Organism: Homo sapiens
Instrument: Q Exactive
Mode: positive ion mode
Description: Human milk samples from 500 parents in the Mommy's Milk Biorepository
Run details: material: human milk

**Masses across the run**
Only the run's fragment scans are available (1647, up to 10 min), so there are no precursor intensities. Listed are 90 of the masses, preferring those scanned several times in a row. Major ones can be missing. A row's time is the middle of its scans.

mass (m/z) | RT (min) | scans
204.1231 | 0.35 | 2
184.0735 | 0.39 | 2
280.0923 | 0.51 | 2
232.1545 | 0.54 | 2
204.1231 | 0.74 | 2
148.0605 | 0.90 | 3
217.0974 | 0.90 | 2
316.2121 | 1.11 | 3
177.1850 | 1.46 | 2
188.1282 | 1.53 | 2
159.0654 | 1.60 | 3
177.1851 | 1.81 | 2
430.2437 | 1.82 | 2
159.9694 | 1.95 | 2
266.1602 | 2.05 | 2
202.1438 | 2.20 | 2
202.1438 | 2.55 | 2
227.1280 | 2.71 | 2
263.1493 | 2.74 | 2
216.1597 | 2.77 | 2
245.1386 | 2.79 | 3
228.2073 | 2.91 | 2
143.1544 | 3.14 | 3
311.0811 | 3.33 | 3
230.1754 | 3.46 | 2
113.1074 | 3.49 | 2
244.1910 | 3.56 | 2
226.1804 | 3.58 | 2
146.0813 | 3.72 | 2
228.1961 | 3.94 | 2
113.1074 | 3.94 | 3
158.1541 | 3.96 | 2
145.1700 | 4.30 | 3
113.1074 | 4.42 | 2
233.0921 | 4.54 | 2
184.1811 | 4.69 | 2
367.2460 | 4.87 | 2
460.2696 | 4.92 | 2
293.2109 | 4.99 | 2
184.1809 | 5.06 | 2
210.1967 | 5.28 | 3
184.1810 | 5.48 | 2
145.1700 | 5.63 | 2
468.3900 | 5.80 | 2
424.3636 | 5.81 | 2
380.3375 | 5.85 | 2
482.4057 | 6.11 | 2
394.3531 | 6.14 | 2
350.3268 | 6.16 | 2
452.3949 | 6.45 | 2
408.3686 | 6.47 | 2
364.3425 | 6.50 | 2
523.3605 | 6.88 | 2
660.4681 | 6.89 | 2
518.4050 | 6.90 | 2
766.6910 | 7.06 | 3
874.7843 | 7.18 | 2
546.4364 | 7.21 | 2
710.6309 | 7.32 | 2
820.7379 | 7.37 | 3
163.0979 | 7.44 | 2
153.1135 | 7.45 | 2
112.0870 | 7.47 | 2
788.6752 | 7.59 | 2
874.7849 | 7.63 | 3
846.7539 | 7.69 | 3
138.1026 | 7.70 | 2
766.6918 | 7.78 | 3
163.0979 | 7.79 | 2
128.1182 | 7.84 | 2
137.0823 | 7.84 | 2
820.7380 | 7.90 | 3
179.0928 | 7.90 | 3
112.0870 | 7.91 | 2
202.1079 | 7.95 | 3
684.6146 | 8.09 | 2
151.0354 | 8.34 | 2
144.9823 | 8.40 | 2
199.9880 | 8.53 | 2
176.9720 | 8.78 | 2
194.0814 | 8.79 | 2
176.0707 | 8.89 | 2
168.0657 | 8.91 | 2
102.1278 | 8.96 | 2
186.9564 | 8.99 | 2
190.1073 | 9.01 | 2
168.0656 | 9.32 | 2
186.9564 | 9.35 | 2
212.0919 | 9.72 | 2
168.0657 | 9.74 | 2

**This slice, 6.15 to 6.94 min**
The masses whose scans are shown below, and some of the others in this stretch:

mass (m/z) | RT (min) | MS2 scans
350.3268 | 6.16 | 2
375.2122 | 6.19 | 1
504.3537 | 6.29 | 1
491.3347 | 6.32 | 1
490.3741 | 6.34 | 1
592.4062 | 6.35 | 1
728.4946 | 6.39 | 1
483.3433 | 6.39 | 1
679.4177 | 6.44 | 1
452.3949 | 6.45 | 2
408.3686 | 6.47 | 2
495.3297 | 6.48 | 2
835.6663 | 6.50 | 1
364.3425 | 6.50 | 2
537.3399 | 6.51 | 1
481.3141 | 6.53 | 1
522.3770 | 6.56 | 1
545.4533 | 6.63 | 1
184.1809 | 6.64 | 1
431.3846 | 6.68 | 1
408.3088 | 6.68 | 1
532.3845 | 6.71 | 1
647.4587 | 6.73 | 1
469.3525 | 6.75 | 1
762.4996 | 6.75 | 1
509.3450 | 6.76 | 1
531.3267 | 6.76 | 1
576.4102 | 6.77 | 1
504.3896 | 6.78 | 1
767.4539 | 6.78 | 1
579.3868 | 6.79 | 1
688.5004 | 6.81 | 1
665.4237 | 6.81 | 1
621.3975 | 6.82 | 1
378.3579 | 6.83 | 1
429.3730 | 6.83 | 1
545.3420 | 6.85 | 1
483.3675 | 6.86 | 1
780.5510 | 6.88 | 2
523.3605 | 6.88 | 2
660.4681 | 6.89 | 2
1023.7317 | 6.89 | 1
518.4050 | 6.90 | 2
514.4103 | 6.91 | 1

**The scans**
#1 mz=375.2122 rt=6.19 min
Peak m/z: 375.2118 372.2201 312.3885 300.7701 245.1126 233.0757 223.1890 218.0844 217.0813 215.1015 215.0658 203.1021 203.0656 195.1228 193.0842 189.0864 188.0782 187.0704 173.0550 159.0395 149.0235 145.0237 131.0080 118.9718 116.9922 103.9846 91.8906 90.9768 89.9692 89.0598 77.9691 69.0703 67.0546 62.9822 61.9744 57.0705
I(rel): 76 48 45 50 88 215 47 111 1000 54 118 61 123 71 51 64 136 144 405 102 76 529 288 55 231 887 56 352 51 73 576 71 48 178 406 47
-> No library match. No formula scored well. Small ions: 89.0598 C4H9O2+, 69.0703 C5H9+.

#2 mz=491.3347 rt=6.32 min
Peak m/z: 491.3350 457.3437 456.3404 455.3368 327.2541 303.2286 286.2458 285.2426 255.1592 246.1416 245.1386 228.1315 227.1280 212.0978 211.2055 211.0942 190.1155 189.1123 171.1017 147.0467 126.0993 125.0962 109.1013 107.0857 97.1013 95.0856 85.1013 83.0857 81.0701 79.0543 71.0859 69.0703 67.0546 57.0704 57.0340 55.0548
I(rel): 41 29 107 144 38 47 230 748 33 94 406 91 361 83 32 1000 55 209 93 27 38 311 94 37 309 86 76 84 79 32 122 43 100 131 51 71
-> Ion C27H48NaO6+, likely [M+Na]+ of C27H48O6; structure open. Another ion of the same compound would help confirm this.
Peak formulas, by exact mass: m/z 55.0548 C4H7+; m/z 57.0340 C3H5O+; m/z 57.0704 C4H9+; m/z 67.0546 C5H7+; m/z 69.0703 C5H9+; m/z 71.0859 C5H11+; m/z 81.0701 C6H9+; m/z 83.0857 C6H11+; m/z 85.1013 C6H13+; m/z 95.0856 C7H11+; m/z 97.1013 C7H13+; m/z 109.1013 C8H13+; m/z 125.0962 C8H13O+; m/z 171.1017 C9H15O3+; m/z 189.1123 C9H17O4+; m/z 211.0942 C9H16NaO4+; m/z 227.1280 C12H19O4+; m/z 245.1386 C12H21O5+; m/z 285.2426 C17H33O3+; m/z 455.3368 C26H47O6+ (loss of CHNa); m/z 491.3350 C27H48NaO6+ precursor

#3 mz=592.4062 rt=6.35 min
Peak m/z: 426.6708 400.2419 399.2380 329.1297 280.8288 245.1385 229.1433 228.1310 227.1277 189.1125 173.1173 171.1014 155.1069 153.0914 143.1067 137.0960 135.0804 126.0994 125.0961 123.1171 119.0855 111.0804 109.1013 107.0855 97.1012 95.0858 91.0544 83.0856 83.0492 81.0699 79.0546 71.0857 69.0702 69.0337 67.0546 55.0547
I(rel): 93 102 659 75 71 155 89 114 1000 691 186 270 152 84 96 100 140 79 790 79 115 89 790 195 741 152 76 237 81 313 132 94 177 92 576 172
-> Ion C30H58NO10+, likely [M+NH4]+ of C30H54O10; structure open.
Peak formulas, by exact mass: m/z 55.0547 C4H7+; m/z 67.0546 C5H7+; m/z 69.0337 C4H5O+; m/z 69.0702 C5H9+; m/z 71.0857 C5H11+; m/z 79.0546 C6H7+; m/z 81.0699 C6H9+; m/z 83.0492 C5H7O+; m/z 83.0856 C6H11+; m/z 91.0544 C7H7+; m/z 95.0858 C7H11+; m/z 97.1012 C7H13+; m/z 107.0855 C8H11+; m/z 109.1013 C8H13+; m/z 111.0804 C7H11O+; m/z 119.0855 C9H11+; m/z 123.1171 C9H15+; m/z 125.0961 C8H13O+; m/z 135.0804 C9H11O+; m/z 137.0960 C9H13O+; m/z 143.1067 C8H15O2+; m/z 153.0914 C9H13O2+; m/z 155.1069 C9H15O2+; m/z 171.1014 C9H15O3+; m/z 173.1173 C9H17O3+; m/z 189.1125 C9H17O4+; m/z 227.1277 C12H19O4+; m/z 229.1433 C12H21O4+; m/z 245.1385 C12H21O5+

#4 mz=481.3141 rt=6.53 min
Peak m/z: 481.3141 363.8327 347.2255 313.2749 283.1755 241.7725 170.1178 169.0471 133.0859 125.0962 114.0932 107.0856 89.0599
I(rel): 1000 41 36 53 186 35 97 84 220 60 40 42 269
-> Ion C25H46NaO7+, likely [M+Na]+ of C25H46O7; structure open. Another ion of the same compound would help confirm this.
Peak formulas, by exact mass: m/z 107.0856 C8H11+; m/z 125.0962 C8H13O+; m/z 169.0471 C6H10NaO4+; m/z 283.1755 C12H27O7+ (loss of C13H19Na); m/z 313.2749 C19H37O3+ (loss of C6H9NaO4); m/z 481.3141 C25H46NaO7+ precursor

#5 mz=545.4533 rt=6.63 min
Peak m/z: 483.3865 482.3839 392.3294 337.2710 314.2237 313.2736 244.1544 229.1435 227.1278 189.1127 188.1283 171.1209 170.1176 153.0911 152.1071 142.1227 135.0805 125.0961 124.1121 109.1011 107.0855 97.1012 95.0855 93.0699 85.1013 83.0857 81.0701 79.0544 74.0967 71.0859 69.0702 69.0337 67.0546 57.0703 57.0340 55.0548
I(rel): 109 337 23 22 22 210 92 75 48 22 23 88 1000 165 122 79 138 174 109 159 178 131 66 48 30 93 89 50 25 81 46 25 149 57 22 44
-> Ion C30H61N2O6+, likely [M+NH4]+ of C30H57NO6; structure open.
Candidates for C30H57NO6 [M+NH4]+, with the chance of each: 9% CCCCCCCCCCCCCCCCCC(=O)OC(CO)COC(=O)CCCCCCCC(N)=O (in silico); 6% CCCCCCCCCCCCCCCCCC(=O)OCC(CO)OC(=O)CCCCCCCC(N)=O (in silico); 85% other
Peak formulas, by exact mass: m/z 55.0548 C4H7+; m/z 57.0703 C4H9+; m/z 67.0546 C5H7+; m/z 69.0702 C5H9+; m/z 71.0859 C5H11+; m/z 79.0544 C6H7+; m/z 81.0701 C6H9+; m/z 83.0857 C6H11+; m/z 93.0699 C7H9+; m/z 95.0855 C7H11+; m/z 97.1012 C7H13+; m/z 107.0855 C8H11+; m/z 109.1011 C8H13+; m/z 124.1121 C8H14N+; m/z 125.0961 C8H13O+; m/z 135.0805 C9H11O+; m/z 142.1227 C8H16NO+; m/z 152.1071 C9H14NO+; m/z 153.0911 C9H13O2+; m/z 170.1176 C9H16NO2+; m/z 227.1278 C12H19O4+; m/z 229.1435 C12H21O4+; m/z 244.1544 C12H22NO4+; m/z 313.2736 C19H37O3+; m/z 482.3839 C28H52NO5+

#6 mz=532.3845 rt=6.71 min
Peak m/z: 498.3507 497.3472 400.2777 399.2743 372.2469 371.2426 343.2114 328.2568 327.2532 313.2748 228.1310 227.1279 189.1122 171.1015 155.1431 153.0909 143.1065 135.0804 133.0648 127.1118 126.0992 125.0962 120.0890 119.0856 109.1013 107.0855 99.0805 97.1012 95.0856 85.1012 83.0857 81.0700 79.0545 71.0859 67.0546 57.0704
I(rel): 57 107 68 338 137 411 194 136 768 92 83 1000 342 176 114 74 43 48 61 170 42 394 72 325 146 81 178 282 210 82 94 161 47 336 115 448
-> Best ion formula, uncertain: C28H54NO8+.
Peak formulas, by exact mass: m/z 57.0704 C4H9+; m/z 67.0546 C5H7+; m/z 71.0859 C5H11+; m/z 79.0545 C6H7+; m/z 81.0700 C6H9+; m/z 83.0857 C6H11+; m/z 85.1012 C6H13+; m/z 95.0856 C7H11+; m/z 97.1012 C7H13+; m/z 99.0805 C6H11O+; m/z 107.0855 C8H11+; m/z 109.1013 C8H13+; m/z 119.0856 C9H11+; m/z 125.0962 C8H13O+; m/z 127.1118 C8H15O+; m/z 133.0648 C9H9O+; m/z 135.0804 C9H11O+; m/z 143.1065 C8H15O2+; m/z 153.0909 C9H13O2+; m/z 155.1431 C10H19O+; m/z 171.1015 C9H15O3+; m/z 189.1122 C9H17O4+; m/z 227.1279 C12H19O4+; m/z 313.2748 C19H37O3+; m/z 327.2532 C19H35O4+; m/z 343.2114 C18H31O6+ (loss of C10H23NO2); m/z 371.2426 C20H35O6+ (loss of C8H19NO2); m/z 399.2743 C22H39O6+ (loss of C6H15NO2); m/z 497.3472 C28H49O7+ (loss of H2O + NH3)

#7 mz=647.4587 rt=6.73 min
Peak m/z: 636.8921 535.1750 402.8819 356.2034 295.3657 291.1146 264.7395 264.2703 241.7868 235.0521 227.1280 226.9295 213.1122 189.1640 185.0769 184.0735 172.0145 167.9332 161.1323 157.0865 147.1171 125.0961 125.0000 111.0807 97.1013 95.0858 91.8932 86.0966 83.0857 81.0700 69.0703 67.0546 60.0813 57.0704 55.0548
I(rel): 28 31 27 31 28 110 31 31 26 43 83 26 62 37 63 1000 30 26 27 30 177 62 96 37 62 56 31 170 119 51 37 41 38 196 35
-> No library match. No formula scored well. Small ions: 147.1171 C11H15+, 125.0961 C8H13O+, 97.1013 C7H13+, 95.0858 C7H11+, 86.0966 C5H12N+, 83.0857 C6H11+, 81.0700 C6H9+.

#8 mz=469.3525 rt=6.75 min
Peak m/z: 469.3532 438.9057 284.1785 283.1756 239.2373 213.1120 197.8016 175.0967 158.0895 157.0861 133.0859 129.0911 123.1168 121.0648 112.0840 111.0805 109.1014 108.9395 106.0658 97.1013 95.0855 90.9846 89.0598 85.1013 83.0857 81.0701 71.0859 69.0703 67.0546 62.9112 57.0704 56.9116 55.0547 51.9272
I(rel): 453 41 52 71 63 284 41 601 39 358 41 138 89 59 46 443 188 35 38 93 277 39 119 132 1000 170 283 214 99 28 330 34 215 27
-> Best ion formula, uncertain: C27H49O6+.
Peak formulas, by exact mass: m/z 55.0547 C4H7+; m/z 57.0704 C4H9+; m/z 67.0546 C5H7+; m/z 69.0703 C5H9+; m/z 71.0859 C5H11+; m/z 81.0701 C6H9+; m/z 83.0857 C6H11+; m/z 85.1013 C6H13+; m/z 95.0855 C7H11+; m/z 97.1013 C7H13+; m/z 109.1014 C8H13+; m/z 111.0805 C7H11O+; m/z 121.0648 C8H9O+; m/z 123.1168 C9H15+; m/z 129.0911 C7H13O2+; m/z 157.0861 C8H13O3+; m/z 175.0967 C8H15O4+; m/z 213.1120 C11H17O4+; m/z 239.2373 C16H31O+; m/z 469.3532 C27H49O6+ precursor

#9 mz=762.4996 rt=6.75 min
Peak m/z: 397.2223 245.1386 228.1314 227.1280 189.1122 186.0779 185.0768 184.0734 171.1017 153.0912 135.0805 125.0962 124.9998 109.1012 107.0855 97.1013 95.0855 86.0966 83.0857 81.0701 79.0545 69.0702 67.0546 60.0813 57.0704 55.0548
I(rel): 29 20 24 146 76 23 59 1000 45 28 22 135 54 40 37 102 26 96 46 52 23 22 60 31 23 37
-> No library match. No formula scored well. Small ions: 125.0962 C8H13O+, 97.1013 C7H13+, 86.0966 C5H12N+, 81.0701 C6H9+, 67.0546 C5H7+.

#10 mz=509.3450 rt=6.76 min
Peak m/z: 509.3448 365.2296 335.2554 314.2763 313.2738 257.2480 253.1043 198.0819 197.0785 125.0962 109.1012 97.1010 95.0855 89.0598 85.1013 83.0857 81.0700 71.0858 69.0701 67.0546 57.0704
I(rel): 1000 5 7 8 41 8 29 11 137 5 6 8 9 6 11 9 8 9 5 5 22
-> Ion C27H50NaO7+, likely [M+Na]+ of C27H50O7; structure open.
Peak formulas, by exact mass: m/z 57.0704 C4H9+; m/z 71.0858 C5H11+; m/z 81.0700 C6H9+; m/z 83.0857 C6H11+; m/z 85.1013 C6H13+; m/z 95.0855 C7H11+; m/z 97.1010 C7H13+; m/z 109.1012 C8H13+; m/z 197.0785 C8H14NaO4+; m/z 253.1043 C11H18NaO5+; m/z 257.2480 C16H33O2+; m/z 313.2738 C19H37O3+ (loss of C8H13NaO4); m/z 335.2554 C19H36NaO3+ (loss of C8H14O4); m/z 509.3448 C27H50NaO7+ precursor

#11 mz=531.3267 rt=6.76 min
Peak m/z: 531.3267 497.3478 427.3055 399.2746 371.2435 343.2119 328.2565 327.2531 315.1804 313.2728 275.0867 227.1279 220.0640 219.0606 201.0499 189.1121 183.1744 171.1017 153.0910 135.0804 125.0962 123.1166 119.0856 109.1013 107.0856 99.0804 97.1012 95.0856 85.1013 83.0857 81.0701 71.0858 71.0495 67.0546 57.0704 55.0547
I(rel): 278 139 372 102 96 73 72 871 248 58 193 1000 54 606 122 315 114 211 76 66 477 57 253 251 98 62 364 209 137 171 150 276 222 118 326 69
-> Comes out with scan 10, and the two masses fit one molecule, C27H50O7, as [M+Na]+ there and [M+2Na-H]+ here. From this scan alone: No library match. No formula scored well. Small ions: 171.1017 C9H15O3+, 135.0804 C9H11O+, 125.0962 C8H13O+, 123.1166 C9H15+, 119.0856 C9H11+, 109.1013 C8H13+, 107.0856 C8H11+, 99.0804 C6H11O+, 97.1012 C7H13+, 95.0856 C7H11+, 85.1013 C6H13+, 83.0857 C6H11+, 81.0701 C6H9+, 71.0858 C5H11+, 71.0495 C4H7O+, 67.0546 C5H7+, 57.0704 C4H9+, 55.0547 C4H7+.

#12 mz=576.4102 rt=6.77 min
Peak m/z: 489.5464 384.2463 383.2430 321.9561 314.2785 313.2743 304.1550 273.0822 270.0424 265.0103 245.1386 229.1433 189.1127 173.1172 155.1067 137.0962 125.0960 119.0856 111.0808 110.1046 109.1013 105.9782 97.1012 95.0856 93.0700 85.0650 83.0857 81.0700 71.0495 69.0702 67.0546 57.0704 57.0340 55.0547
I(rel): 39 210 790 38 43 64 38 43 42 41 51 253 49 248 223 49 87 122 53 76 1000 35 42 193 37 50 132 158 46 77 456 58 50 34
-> Ion C30H58NO9+, likely [M+NH4]+ of C30H54O9; structure open.
Peak formulas, by exact mass: m/z 57.0340 C3H5O+; m/z 57.0704 C4H9+; m/z 67.0546 C5H7+; m/z 69.0702 C5H9+; m/z 71.0495 C4H7O+; m/z 81.0700 C6H9+; m/z 83.0857 C6H11+; m/z 85.0650 C5H9O+; m/z 95.0856 C7H11+; m/z 97.1012 C7H13+; m/z 109.1013 C8H13+; m/z 111.0808 C7H11O+; m/z 119.0856 C9H11+; m/z 125.0960 C8H13O+; m/z 137.0962 C9H13O+; m/z 155.1067 C9H15O2+; m/z 173.1172 C9H17O3+; m/z 189.1127 C9H17O4+; m/z 229.1433 C12H21O4+; m/z 245.1386 C12H21O5+; m/z 313.2743 C19H37O3+

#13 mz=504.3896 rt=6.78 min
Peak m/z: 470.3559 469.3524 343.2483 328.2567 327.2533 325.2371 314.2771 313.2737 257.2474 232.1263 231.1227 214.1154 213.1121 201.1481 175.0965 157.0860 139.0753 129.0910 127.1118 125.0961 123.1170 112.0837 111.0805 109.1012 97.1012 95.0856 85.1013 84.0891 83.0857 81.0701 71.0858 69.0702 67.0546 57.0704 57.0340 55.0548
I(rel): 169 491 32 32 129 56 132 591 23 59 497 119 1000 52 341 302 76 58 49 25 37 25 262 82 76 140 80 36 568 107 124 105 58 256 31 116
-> Appears at about the same time as scan 10, and the two masses fit one molecule, C27H50O7, as [M+Na]+ there and [M+NH4]+ here. So this ion is probably C27H54NO7+.
Peak formulas, by exact mass: m/z 55.0548 C4H7+; m/z 57.0704 C4H9+; m/z 67.0546 C5H7+; m/z 69.0702 C5H9+; m/z 71.0858 C5H11+; m/z 81.0701 C6H9+; m/z 83.0857 C6H11+; m/z 85.1013 C6H13+; m/z 95.0856 C7H11+; m/z 97.1012 C7H13+; m/z 109.1012 C8H13+; m/z 111.0805 C7H11O+; m/z 127.1118 C8H15O+; m/z 129.0910 C7H13O2+; m/z 139.0753 C8H11O2+; m/z 157.0860 C8H13O3+; m/z 175.0965 C8H15O4+; m/z 201.1481 C11H21O3+; m/z 213.1121 C11H17O4+; m/z 231.1227 C11H19O5+; m/z 313.2737 C19H37O3+ (loss of C8H17NO4); m/z 327.2533 C19H35O4+ (loss of C8H19NO3); m/z 469.3524 C27H49O6+ (loss of H2O + NH3)

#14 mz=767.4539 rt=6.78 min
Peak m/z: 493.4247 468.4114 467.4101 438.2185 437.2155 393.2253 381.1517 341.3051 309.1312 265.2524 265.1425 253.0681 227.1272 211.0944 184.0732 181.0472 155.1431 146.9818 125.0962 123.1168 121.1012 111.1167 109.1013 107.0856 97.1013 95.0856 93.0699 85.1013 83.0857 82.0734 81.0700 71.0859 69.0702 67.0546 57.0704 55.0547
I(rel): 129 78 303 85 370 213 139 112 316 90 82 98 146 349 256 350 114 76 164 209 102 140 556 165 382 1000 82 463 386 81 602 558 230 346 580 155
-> Best ion formula, uncertain: C39H68NaO13+. Another ion of the same compound would help confirm this.
Peak formulas, by exact mass: m/z 55.0547 C4H7+; m/z 57.0704 C4H9+; m/z 67.0546 C5H7+; m/z 69.0702 C5H9+; m/z 71.0859 C5H11+; m/z 81.0700 C6H9+; m/z 83.0857 C6H11+; m/z 85.1013 C6H13+; m/z 93.0699 C7H9+; m/z 95.0856 C7H11+; m/z 97.1013 C7H13+; m/z 107.0856 C8H11+; m/z 109.1013 C8H13+; m/z 111.1167 C8H15+; m/z 121.1012 C9H13+; m/z 123.1168 C9H15+; m/z 125.0962 C8H13O+; m/z 155.1431 C10H19O+; m/z 181.0472 C7H10NaO4+; m/z 211.0944 C9H16NaO4+; m/z 227.1272 C12H19O4+; m/z 253.0681 C10H14NaO6+; m/z 265.2524 C18H33O+; m/z 309.1312 C14H22NaO6+; m/z 341.3051 C21H41O3+; m/z 381.1517 C17H26NaO8+; m/z 393.2253 C20H34NaO6+; m/z 437.2155 C21H34NaO8+; m/z 467.4101 C29H55O4+; m/z 493.4247 C31H57O4+

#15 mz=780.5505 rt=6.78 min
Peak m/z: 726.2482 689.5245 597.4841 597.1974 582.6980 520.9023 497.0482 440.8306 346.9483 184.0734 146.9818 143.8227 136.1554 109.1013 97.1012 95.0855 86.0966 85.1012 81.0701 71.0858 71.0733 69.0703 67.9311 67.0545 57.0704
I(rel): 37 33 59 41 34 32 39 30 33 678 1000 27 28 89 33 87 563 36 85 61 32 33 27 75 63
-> Tentatively the lipid PC 34:2 (C42H80NO8P, [M+Na]+). This scan alone may not settle the call.
Peak formulas, by exact mass: m/z 57.0704 C4H9+; m/z 67.0545 C5H7+; m/z 71.0858 C5H11+; m/z 81.0701 C6H9+; m/z 86.0966 C5H12N+; m/z 95.0855 C7H11+; m/z 109.1013 C8H13+; m/z 146.9818 C2H5NaO4P+

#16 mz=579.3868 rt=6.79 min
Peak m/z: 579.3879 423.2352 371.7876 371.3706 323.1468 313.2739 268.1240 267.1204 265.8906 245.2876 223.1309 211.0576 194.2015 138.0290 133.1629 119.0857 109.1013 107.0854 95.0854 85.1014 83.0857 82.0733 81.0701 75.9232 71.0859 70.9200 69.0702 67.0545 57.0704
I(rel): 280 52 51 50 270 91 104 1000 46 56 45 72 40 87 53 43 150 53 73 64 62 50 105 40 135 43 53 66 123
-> Best ion formula, uncertain: C31H56NaO8+.
Peak formulas, by exact mass: m/z 57.0704 C4H9+; m/z 67.0545 C5H7+; m/z 69.0702 C5H9+; m/z 71.0859 C5H11+; m/z 81.0701 C6H9+; m/z 83.0857 C6H11+; m/z 85.1014 C6H13+; m/z 95.0854 C7H11+; m/z 107.0854 C8H11+; m/z 109.1013 C8H13+; m/z 119.0857 C9H11+; m/z 211.0576 C8H12NaO5+; m/z 223.1309 C11H20NaO3+; m/z 267.1204 C12H20NaO5+; m/z 313.2739 C19H37O3+; m/z 323.1468 C15H24NaO6+; m/z 423.2352 C21H36NaO7+ (loss of C10H20O); m/z 579.3879 C31H56NaO8+ precursor

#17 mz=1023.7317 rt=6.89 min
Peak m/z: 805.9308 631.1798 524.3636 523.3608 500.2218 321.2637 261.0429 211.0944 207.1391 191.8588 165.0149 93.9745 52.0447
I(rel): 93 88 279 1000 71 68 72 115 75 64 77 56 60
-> Best ion formula, uncertain: C56H104NaO14+. Some main peaks are unassigned, so the spectrum may be mixed.

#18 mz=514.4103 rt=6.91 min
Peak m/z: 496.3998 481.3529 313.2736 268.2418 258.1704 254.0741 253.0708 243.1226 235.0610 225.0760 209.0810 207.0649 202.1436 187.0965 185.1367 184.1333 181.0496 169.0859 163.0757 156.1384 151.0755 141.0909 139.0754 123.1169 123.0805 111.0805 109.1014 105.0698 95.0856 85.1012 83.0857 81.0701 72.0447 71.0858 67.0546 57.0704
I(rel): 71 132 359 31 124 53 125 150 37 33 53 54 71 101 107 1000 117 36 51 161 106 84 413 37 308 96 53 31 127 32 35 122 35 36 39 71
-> Ion C29H56NO6+, likely [M+H]+ of C29H55NO6; structure open. Class: Glycerolipids.
Peak formulas, by exact mass: m/z 57.0704 C4H9+; m/z 81.0701 C6H9+; m/z 95.0856 C7H11+; m/z 109.1014 C8H13+; m/z 111.0805 C7H11O+; m/z 123.0805 C8H11O+; m/z 139.0754 C8H11O2+; m/z 141.0909 C8H13O2+; m/z 151.0755 C9H11O2+; m/z 156.1384 C9H18NO+; m/z 163.0757 C10H11O2+; m/z 181.0496 C9H9O4+; m/z 184.1333 C10H18NO2+; m/z 187.0965 C9H15O4+; m/z 202.1436 C10H20NO3+; m/z 207.0649 C11H11O4+; m/z 209.0810 C11H13O4+; m/z 243.1226 C12H19O5+; m/z 258.1704 C13H24NO4+; m/z 313.2736 C19H37O3+; m/z 496.3998 C29H54NO5+ (loss of H2O)

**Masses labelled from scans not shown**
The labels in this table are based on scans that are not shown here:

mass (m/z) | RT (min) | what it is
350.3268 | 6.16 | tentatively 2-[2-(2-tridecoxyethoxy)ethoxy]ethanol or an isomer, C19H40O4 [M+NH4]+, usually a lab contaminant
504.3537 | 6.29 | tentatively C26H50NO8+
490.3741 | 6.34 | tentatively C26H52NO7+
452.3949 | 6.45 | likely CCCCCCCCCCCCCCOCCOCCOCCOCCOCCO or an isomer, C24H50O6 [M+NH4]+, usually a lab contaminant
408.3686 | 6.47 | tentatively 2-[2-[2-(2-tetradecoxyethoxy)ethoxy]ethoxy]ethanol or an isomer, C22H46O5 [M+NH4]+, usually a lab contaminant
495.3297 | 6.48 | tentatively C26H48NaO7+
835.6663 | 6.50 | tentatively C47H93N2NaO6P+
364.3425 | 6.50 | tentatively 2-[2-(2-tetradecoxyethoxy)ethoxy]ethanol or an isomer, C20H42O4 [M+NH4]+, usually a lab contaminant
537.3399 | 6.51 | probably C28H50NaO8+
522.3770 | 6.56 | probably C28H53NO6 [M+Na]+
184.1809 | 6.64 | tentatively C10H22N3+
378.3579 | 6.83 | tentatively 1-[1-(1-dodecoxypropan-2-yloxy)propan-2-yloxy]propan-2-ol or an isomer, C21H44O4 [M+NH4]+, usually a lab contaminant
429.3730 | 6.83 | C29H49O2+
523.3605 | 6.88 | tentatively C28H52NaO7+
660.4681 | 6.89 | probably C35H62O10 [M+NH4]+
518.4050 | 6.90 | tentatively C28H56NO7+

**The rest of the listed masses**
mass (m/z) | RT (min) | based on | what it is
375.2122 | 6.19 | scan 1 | no label
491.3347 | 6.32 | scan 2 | probably C27H48O6 [M+Na]+
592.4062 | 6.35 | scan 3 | probably C30H54O10 [M+NH4]+
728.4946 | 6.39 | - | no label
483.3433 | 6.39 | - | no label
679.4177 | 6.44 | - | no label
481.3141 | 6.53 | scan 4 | probably C25H46O7 [M+Na]+
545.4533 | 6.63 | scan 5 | probably C30H57NO6 [M+NH4]+
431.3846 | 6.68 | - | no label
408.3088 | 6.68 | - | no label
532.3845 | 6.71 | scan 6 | tentatively C28H54NO8+
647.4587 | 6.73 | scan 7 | no label
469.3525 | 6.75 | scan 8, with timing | probably [M+H-H2O]+ of the molecule that gives 504.3896 (C27H50O7)
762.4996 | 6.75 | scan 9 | no label
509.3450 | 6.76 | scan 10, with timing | probably [M+Na]+ of the molecule that gives 504.3896 (C27H50O7)
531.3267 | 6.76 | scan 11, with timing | probably [M+2Na-H]+ of the molecule that gives 504.3896 (C27H50O7)
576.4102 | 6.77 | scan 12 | probably C30H54O9 [M+NH4]+
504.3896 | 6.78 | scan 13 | probably C27H50O7 [M+NH4]+
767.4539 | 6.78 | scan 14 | tentatively C39H68NaO13+
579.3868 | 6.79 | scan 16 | tentatively C31H56NaO8+
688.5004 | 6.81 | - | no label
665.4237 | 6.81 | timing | probably [M+Na]+ of the molecule that gives 660.4681 (C35H62O10)
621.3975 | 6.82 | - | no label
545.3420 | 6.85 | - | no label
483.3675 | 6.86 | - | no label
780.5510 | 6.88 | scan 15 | tentatively PC 34:2, C42H80NO8P [M+Na]+
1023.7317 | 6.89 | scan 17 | tentatively C56H104NaO14+ (the spectrum may be mixed)
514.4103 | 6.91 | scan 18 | probably C29H55NO6 [M+H]+

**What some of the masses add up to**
- At 6.78 min, 4 masses probably come from one molecule, C27H50O7: 504.3896 [M+NH4]+, 509.3450 [M+Na]+, 469.3525 [M+H-H2O]+ and 531.3267 [M+2Na-H]+.
- At 6.89 min, 2 masses probably come from one molecule, C35H62O10: 660.4681 [M+NH4]+ and 665.4237 [M+Na]+.